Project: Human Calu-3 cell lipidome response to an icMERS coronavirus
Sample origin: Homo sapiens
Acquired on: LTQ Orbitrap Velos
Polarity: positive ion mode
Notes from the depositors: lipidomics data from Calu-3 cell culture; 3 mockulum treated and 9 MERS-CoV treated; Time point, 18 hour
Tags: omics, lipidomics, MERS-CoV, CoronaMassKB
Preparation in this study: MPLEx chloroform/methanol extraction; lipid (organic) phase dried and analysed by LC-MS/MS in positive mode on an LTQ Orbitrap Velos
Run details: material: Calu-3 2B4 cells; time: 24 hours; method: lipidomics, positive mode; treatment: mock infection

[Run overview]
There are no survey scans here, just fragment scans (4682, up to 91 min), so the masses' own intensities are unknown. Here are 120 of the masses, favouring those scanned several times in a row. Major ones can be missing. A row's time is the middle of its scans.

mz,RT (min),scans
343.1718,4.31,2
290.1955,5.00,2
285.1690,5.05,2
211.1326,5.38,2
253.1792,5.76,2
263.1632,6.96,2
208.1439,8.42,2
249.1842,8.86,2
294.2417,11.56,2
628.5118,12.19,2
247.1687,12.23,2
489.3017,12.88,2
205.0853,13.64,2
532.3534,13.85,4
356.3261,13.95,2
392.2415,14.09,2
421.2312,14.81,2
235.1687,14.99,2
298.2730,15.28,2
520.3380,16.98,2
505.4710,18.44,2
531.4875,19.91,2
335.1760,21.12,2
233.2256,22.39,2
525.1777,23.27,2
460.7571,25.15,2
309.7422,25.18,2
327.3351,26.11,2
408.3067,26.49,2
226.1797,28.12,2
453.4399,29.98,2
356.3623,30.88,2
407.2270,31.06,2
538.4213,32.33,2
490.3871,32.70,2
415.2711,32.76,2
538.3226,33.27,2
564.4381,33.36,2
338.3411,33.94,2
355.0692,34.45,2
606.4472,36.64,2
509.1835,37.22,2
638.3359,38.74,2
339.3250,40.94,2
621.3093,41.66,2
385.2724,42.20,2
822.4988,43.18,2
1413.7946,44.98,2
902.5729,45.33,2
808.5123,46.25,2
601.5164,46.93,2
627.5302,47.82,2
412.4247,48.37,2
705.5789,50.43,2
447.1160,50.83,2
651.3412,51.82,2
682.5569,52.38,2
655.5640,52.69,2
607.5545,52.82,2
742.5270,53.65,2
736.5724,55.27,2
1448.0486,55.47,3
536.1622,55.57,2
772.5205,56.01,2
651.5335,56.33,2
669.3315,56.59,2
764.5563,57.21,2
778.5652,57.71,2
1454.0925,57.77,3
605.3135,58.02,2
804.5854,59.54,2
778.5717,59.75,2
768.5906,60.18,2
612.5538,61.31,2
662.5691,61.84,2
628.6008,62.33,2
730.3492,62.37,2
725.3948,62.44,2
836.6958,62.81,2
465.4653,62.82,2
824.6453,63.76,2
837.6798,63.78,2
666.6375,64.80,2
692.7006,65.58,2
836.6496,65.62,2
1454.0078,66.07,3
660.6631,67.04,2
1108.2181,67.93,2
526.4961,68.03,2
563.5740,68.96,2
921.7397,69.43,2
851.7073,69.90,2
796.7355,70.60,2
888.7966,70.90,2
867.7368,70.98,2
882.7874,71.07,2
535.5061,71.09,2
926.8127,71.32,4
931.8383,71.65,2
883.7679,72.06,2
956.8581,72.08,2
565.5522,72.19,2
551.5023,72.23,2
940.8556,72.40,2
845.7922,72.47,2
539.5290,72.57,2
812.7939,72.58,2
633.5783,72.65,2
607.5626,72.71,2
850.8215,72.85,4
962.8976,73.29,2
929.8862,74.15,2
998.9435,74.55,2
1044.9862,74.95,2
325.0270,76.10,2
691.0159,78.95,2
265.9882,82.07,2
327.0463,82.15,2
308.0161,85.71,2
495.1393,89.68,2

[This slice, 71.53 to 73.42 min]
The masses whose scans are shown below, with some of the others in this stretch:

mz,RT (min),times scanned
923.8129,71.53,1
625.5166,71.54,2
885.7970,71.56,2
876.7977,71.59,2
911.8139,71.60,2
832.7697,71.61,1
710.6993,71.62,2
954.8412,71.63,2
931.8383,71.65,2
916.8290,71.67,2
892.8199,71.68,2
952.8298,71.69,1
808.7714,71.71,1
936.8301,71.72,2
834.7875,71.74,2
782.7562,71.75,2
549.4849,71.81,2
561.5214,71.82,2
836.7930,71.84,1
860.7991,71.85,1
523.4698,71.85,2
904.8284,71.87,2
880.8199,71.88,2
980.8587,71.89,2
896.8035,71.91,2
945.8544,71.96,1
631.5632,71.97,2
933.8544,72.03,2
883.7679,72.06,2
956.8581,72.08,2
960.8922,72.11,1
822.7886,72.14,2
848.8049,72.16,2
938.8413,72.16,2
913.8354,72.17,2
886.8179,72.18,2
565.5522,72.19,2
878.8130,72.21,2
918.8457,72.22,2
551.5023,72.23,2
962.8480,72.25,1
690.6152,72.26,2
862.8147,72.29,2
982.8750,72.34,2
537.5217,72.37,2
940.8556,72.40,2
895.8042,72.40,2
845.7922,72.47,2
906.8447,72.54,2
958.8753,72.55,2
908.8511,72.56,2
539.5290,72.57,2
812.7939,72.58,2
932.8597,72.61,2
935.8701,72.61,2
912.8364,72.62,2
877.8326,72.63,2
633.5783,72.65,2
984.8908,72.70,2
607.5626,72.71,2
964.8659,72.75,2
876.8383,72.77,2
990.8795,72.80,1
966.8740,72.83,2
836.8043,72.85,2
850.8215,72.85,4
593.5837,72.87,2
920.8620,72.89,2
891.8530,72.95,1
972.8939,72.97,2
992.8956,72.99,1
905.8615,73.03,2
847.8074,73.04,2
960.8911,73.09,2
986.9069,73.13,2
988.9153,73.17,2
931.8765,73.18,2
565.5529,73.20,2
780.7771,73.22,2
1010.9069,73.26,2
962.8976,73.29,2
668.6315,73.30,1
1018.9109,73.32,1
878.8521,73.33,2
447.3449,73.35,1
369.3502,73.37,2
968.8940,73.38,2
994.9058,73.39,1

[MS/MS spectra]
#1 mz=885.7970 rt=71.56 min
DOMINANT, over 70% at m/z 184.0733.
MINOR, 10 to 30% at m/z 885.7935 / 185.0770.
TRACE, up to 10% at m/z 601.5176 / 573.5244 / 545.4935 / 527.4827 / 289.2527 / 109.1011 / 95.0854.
By mass alone: 109.1011 C8H13+, 95.0854 C7H11+.

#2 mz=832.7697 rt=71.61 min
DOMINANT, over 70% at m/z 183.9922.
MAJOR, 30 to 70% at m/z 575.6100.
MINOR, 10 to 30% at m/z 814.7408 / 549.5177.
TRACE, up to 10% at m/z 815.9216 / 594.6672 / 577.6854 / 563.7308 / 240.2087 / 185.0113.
Best ion formula, uncertain: C53H102NO5+. This scan alone may not settle the call. Some main peaks are unassigned, so the spectrum may be mixed.

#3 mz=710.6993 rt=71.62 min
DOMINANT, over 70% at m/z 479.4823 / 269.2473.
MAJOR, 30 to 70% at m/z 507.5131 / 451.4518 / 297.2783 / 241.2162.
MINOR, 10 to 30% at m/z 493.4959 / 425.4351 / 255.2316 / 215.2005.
Ion C45H92NO4+, likely [M+NH4]+ of C45H88O4; structure open.
Annotated peaks:
  215.2005 C13H27O2+
  241.2162 C15H29O2+
  255.2316 C16H31O2+
  269.2473 C17H33O2+
  297.2783 C19H37O2+
  425.4351 C28H57O2+
  451.4518 C30H59O2+
  479.4823 C32H63O2+
  507.5131 C34H67O2+

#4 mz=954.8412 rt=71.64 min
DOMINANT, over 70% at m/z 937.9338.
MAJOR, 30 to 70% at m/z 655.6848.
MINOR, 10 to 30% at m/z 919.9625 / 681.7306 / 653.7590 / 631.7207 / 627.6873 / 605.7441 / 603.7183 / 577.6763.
Best ion formula, uncertain: C61H112NO6+. This scan alone may not settle the call.

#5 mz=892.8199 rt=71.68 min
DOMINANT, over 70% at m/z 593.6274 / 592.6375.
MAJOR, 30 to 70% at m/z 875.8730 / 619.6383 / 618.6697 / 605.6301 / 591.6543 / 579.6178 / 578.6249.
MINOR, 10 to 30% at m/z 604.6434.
Best ion formula, uncertain: C56H108NO6+. The selected precursor is its M+2 isotope peak.

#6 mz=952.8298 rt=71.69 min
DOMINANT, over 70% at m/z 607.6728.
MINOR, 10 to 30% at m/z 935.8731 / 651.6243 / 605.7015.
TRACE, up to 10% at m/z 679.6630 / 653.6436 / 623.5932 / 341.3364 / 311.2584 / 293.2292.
Best ion formula, uncertain: C61H110NO6+.

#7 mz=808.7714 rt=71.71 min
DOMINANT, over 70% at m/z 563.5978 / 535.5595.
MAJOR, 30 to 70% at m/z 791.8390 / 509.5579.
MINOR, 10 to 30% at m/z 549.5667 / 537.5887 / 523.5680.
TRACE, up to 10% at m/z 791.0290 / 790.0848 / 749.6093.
Best ion formula, uncertain: C51H102NO5+. This scan alone may not settle the call.

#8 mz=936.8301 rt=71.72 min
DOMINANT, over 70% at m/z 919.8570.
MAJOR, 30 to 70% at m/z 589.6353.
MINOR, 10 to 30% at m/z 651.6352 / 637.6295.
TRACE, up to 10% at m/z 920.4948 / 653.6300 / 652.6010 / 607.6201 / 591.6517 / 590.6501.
Best ion formula, uncertain: C61H110NO5+. This scan alone may not settle the call.

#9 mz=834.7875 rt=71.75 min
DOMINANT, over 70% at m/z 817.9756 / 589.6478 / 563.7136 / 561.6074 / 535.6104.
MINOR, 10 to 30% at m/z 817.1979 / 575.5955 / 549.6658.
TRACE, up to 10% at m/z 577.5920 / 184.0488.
Best ion formula, uncertain: C53H104NO5+. This scan alone may not settle the call.

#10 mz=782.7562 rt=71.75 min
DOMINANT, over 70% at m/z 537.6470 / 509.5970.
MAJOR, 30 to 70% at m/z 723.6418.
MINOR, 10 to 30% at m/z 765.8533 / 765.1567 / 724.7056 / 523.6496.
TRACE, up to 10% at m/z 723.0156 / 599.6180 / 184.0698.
Best ion formula, uncertain: C49H100NO5+. This scan alone may not settle the call.

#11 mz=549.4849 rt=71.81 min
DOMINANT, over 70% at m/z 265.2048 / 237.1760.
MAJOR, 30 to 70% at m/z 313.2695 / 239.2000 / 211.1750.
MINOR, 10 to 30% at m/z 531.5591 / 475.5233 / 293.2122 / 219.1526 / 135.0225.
Composition C35H65O4+; not identified further. This scan alone may not settle the call.

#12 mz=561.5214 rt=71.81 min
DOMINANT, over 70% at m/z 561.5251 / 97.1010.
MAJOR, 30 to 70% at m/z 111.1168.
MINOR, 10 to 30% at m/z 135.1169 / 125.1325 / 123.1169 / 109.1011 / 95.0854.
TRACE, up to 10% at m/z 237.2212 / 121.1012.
Ranked ion formulas (unconfirmed): C37H69O3+, score 0.86. Assuming C37H69O3+: fragments: 237.2212 C16H29O+, 135.1169 C10H15+, 125.1325 C9H17+, 123.1169 C9H15+, 121.1012 C9H13+, 111.1168 C8H15+, 109.1011 C8H13+, 97.1010 C7H13+, 95.0854 C7H11+.

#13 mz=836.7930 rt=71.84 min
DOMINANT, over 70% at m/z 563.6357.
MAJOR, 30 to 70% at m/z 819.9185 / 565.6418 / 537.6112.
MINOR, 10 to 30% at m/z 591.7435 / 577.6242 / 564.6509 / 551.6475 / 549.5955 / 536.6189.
Best ion formula, uncertain: C53H104NO5+. The selected precursor is its M+2 isotope peak.

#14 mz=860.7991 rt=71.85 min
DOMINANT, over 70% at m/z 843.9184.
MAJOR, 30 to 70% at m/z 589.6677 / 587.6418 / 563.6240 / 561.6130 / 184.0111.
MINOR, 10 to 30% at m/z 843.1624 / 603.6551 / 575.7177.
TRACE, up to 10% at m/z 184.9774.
Best ion formula, uncertain: C55H106NO5+. This scan alone may not settle the call.

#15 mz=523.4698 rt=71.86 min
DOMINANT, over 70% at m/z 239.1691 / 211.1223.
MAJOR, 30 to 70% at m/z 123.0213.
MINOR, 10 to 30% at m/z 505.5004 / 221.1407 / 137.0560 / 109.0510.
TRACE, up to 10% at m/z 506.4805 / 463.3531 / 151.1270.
Composition C33H63O4+; not identified further. This scan alone may not settle the call.

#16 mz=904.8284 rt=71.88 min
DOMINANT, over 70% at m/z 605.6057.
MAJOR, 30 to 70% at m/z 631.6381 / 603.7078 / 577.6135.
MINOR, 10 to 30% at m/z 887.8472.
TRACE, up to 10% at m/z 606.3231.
Composition C57H110NO6+; not identified further. This scan alone may not settle the call.

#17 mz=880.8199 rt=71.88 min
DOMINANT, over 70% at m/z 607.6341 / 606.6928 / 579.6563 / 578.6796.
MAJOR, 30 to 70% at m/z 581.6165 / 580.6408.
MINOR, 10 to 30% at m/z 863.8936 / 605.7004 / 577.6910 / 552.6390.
Best ion formula, uncertain: C55H108NO6+. The selected precursor is its M+2 isotope peak.

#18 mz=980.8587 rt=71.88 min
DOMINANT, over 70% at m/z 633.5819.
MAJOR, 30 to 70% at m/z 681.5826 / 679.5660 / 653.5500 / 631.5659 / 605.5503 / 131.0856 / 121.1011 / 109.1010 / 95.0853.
[M+NH4]+ of TG 60:6, C63H110O6 (rule-based lipid annotation).
Annotated peaks:
  95.0853 C7H11+
  109.1010 C8H13+
  121.1011 C9H13+
  131.0856 C10H11+
  605.5503 C39H73O4+
  631.5659 C41H75O4+
  633.5819 C41H77O4+
  653.5500 C43H73O4+
  679.5660 C45H75O4+
  681.5826 C45H77O4+

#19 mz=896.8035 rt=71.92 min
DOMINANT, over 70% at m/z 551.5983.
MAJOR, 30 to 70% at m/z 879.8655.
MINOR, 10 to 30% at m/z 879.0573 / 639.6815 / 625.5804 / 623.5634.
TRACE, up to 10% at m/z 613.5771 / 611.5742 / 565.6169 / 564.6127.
Best ion formula, uncertain: C58H106NO5+. This scan alone may not settle the call.
Annotated peaks:
  611.5742 C42H75O2+
  613.5771 C38H77O5+
  625.5804 C42H75NO2+•
  639.6815 C46H87+

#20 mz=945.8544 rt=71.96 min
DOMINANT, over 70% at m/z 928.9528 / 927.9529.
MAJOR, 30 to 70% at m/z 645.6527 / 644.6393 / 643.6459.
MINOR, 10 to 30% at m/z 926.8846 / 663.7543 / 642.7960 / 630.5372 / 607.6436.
Best ion formula, uncertain: C59H113N2O6+. This ion alone may not settle the call.

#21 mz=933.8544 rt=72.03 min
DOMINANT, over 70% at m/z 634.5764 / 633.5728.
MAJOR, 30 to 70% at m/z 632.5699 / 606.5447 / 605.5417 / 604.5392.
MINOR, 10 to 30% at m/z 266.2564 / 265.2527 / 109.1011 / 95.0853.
Best ion formula, uncertain: C58H113N2O6+. This ion alone may not settle the call.
Annotated peaks:
  95.0853 C7H11+
  109.1011 C8H13+
  265.2527 C18H33O+
  606.5447 C38H72NO4+
  634.5764 C40H76NO4+

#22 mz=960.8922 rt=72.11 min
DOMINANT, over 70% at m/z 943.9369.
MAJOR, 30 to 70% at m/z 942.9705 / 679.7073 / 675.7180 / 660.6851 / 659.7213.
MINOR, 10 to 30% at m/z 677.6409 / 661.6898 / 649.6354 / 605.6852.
Best ion formula, uncertain: C61H118NO6+.

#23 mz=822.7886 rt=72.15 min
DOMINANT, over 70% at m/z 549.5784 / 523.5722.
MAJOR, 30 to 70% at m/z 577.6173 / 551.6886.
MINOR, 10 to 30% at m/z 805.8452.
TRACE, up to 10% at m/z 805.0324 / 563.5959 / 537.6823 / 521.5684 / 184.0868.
Best ion formula, uncertain: C52H104NO5+. This scan alone may not settle the call.

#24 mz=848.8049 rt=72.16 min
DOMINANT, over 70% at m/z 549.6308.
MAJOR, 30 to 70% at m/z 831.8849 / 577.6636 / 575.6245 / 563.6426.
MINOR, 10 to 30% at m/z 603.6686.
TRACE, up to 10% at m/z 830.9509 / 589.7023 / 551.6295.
Best ion formula, uncertain: C54H106NO5+.

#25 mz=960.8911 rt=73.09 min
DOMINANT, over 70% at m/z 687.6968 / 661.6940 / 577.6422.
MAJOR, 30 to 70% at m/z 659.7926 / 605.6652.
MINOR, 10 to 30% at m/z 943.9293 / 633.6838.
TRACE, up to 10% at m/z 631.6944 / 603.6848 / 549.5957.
Best ion formula, uncertain: C61H118NO6+.

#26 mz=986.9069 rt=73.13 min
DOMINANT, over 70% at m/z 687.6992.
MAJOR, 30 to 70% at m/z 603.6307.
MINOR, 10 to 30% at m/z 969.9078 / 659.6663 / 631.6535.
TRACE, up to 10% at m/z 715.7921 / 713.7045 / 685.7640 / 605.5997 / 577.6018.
Best ion formula, uncertain: C63H120NO6+.
Annotated peaks:
  687.6992 C47H91O2+
  969.9078 C63H119NO5+•

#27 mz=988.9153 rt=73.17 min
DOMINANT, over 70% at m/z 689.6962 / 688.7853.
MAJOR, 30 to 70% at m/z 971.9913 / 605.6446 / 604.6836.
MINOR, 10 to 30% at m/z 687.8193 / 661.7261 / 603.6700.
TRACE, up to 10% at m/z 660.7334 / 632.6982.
Best ion formula, uncertain: C63H120NO6+. The selected precursor is its M+2 isotope peak.

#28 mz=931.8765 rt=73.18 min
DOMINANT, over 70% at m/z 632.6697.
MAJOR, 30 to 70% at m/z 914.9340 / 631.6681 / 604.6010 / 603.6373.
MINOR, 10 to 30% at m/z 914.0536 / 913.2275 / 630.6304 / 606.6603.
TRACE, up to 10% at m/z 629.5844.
Tentatively the lipid Cer 59:4;O4 (C59H111NO5, [M+NH4]+).

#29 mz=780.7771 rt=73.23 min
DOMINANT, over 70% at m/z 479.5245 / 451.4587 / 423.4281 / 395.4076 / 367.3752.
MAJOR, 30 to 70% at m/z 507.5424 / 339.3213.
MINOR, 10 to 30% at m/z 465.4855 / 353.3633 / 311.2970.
Best ion formula, uncertain: C50H102NO4+. This scan alone may not settle the call.

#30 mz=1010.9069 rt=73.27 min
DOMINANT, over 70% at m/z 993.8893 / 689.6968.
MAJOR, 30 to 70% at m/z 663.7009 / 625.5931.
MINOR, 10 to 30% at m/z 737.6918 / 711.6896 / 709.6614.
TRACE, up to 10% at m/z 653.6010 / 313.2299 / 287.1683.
Composition C65H120NO6+; not identified further. Class: Glycerolipids.
Annotated peaks:
  625.5931 C43H77O2+
  663.7009 C45H91O2+
  689.6968 C50H89+
  711.6896 C48H89NO2+•

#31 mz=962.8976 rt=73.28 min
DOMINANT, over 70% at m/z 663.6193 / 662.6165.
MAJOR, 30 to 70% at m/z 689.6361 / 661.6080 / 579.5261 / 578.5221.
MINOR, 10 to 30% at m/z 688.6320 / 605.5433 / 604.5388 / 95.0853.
Best ion formula, uncertain: C61H118NO6+. The selected precursor is its M+2 isotope peak.

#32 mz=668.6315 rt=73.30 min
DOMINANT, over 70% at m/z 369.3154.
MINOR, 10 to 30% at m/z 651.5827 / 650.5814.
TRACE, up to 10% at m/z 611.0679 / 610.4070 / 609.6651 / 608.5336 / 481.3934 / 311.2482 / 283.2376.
Best ion formula, uncertain: C45H82NO2+.
Annotated peaks:
  369.3154 C26H41O+

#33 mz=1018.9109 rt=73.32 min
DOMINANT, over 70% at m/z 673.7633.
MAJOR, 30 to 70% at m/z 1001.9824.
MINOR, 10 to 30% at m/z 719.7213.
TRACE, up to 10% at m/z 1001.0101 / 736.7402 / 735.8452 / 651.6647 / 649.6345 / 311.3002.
Best ion formula, uncertain: C67H120NO5+. This scan alone may not settle the call.

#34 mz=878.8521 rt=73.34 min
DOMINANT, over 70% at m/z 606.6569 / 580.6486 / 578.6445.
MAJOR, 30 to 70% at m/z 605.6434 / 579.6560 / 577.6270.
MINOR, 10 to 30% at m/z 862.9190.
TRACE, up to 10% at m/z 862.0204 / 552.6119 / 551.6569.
Best ion formula, uncertain: C56H112NO5+. This scan alone may not settle the call.

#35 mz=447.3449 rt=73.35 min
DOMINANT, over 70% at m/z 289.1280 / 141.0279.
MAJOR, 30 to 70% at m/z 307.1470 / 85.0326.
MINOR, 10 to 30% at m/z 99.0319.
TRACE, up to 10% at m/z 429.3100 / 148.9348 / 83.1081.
Best ion formula, uncertain: C28H47O4+. This scan alone may not settle the call. Some main peaks are unassigned, so the spectrum may be mixed.

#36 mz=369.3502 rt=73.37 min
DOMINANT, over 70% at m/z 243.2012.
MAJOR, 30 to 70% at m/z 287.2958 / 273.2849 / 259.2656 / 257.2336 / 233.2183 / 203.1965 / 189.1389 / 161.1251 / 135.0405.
Composition C27H45+; not identified further. This scan alone may not settle the call. Some main peaks are unassigned, so the spectrum may be mixed.

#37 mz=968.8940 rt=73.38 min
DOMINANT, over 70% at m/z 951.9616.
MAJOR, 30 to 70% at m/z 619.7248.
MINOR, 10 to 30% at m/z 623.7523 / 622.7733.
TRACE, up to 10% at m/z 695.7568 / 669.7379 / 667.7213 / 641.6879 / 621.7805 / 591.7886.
Best ion formula, uncertain: C63H118NO5+. This scan alone may not settle the call.

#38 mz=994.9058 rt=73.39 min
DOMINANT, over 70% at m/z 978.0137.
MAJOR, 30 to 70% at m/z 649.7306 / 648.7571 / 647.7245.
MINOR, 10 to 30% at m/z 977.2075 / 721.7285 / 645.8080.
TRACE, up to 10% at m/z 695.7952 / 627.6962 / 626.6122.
Best ion formula, uncertain: C65H118NO5+. The selected precursor is its M+2 isotope peak.

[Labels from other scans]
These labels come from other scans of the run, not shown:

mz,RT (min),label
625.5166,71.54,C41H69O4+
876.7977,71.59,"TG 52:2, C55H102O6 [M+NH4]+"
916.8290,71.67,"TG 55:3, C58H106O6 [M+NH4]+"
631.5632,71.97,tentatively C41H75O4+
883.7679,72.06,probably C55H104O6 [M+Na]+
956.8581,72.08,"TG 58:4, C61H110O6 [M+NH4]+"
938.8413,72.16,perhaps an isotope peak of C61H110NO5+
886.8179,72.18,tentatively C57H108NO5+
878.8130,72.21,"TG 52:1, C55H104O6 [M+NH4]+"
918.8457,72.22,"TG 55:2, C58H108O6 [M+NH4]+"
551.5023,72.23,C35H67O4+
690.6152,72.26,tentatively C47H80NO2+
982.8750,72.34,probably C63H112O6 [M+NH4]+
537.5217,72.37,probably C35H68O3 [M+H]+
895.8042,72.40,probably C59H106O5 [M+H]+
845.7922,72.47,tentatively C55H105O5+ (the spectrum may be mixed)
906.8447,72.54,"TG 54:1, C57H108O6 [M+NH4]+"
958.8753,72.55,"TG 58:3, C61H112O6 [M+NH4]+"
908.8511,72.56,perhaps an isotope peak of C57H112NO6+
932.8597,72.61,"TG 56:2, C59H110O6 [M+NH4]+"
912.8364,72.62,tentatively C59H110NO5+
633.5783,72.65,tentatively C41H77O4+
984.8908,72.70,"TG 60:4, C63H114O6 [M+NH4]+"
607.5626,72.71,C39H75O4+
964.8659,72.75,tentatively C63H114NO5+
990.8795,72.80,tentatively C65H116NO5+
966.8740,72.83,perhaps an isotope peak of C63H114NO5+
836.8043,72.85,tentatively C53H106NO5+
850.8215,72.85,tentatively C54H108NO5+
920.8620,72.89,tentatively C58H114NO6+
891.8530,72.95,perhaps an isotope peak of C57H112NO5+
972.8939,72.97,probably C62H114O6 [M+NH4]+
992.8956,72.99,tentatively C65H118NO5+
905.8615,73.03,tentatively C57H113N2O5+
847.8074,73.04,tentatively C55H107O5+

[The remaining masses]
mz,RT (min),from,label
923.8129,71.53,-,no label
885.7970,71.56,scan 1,no label
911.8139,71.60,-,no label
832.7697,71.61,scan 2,tentatively C53H102NO5+ (the spectrum may be mixed)
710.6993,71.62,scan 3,probably C45H88O4 [M+NH4]+
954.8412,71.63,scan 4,tentatively C61H112NO6+
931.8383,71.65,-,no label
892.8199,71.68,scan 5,perhaps an isotope peak of C56H108NO6+
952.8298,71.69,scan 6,tentatively C61H110NO6+
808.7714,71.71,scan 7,tentatively C51H102NO5+
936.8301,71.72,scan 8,tentatively C61H110NO5+
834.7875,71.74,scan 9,tentatively C53H104NO5+
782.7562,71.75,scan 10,tentatively C49H100NO5+
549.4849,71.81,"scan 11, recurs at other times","probably C35H65O4+ (perhaps background, or a peak's tail)"
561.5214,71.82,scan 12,no label
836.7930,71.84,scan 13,perhaps an isotope peak of C53H104NO5+
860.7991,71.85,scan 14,tentatively C55H106NO5+
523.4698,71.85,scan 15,probably C33H63O4+
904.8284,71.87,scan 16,probably C57H110NO6+
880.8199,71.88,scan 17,perhaps an isotope peak of C55H108NO6+
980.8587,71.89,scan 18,"TG 60:6, C63H110O6 [M+NH4]+"
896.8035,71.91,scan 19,tentatively C58H106NO5+
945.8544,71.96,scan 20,tentatively C59H113N2O6+
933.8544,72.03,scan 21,tentatively C58H113N2O6+
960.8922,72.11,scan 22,tentatively C61H118NO6+
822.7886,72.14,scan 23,tentatively C52H104NO5+
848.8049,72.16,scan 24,tentatively C54H106NO5+
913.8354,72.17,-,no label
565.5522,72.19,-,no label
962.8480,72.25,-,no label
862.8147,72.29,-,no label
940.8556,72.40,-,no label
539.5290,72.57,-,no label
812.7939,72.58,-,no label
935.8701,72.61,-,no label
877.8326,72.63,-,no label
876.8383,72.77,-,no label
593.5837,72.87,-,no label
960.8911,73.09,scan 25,tentatively C61H118NO6+
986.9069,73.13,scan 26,tentatively C63H120NO6+
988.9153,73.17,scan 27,perhaps an isotope peak of C63H120NO6+
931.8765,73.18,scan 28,"tentatively Cer 59:4;O4, C59H111NO5 [M+NH4]+"
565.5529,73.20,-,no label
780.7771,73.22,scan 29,tentatively C50H102NO4+
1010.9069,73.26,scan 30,C65H120NO6+
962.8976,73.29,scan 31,perhaps an isotope peak of C61H118NO6+
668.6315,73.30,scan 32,tentatively C45H82NO2+
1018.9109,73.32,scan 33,tentatively C67H120NO5+
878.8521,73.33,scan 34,tentatively C56H112NO5+
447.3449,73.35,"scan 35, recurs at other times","tentatively C28H47O4+ (the spectrum may be mixed) (perhaps background, or a peak's tail)"
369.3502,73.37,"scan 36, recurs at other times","probably C27H45+ (the spectrum may be mixed) (perhaps background, or a peak's tail)"
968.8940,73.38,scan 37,tentatively C63H118NO5+
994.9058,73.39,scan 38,perhaps an isotope peak of C65H118NO5+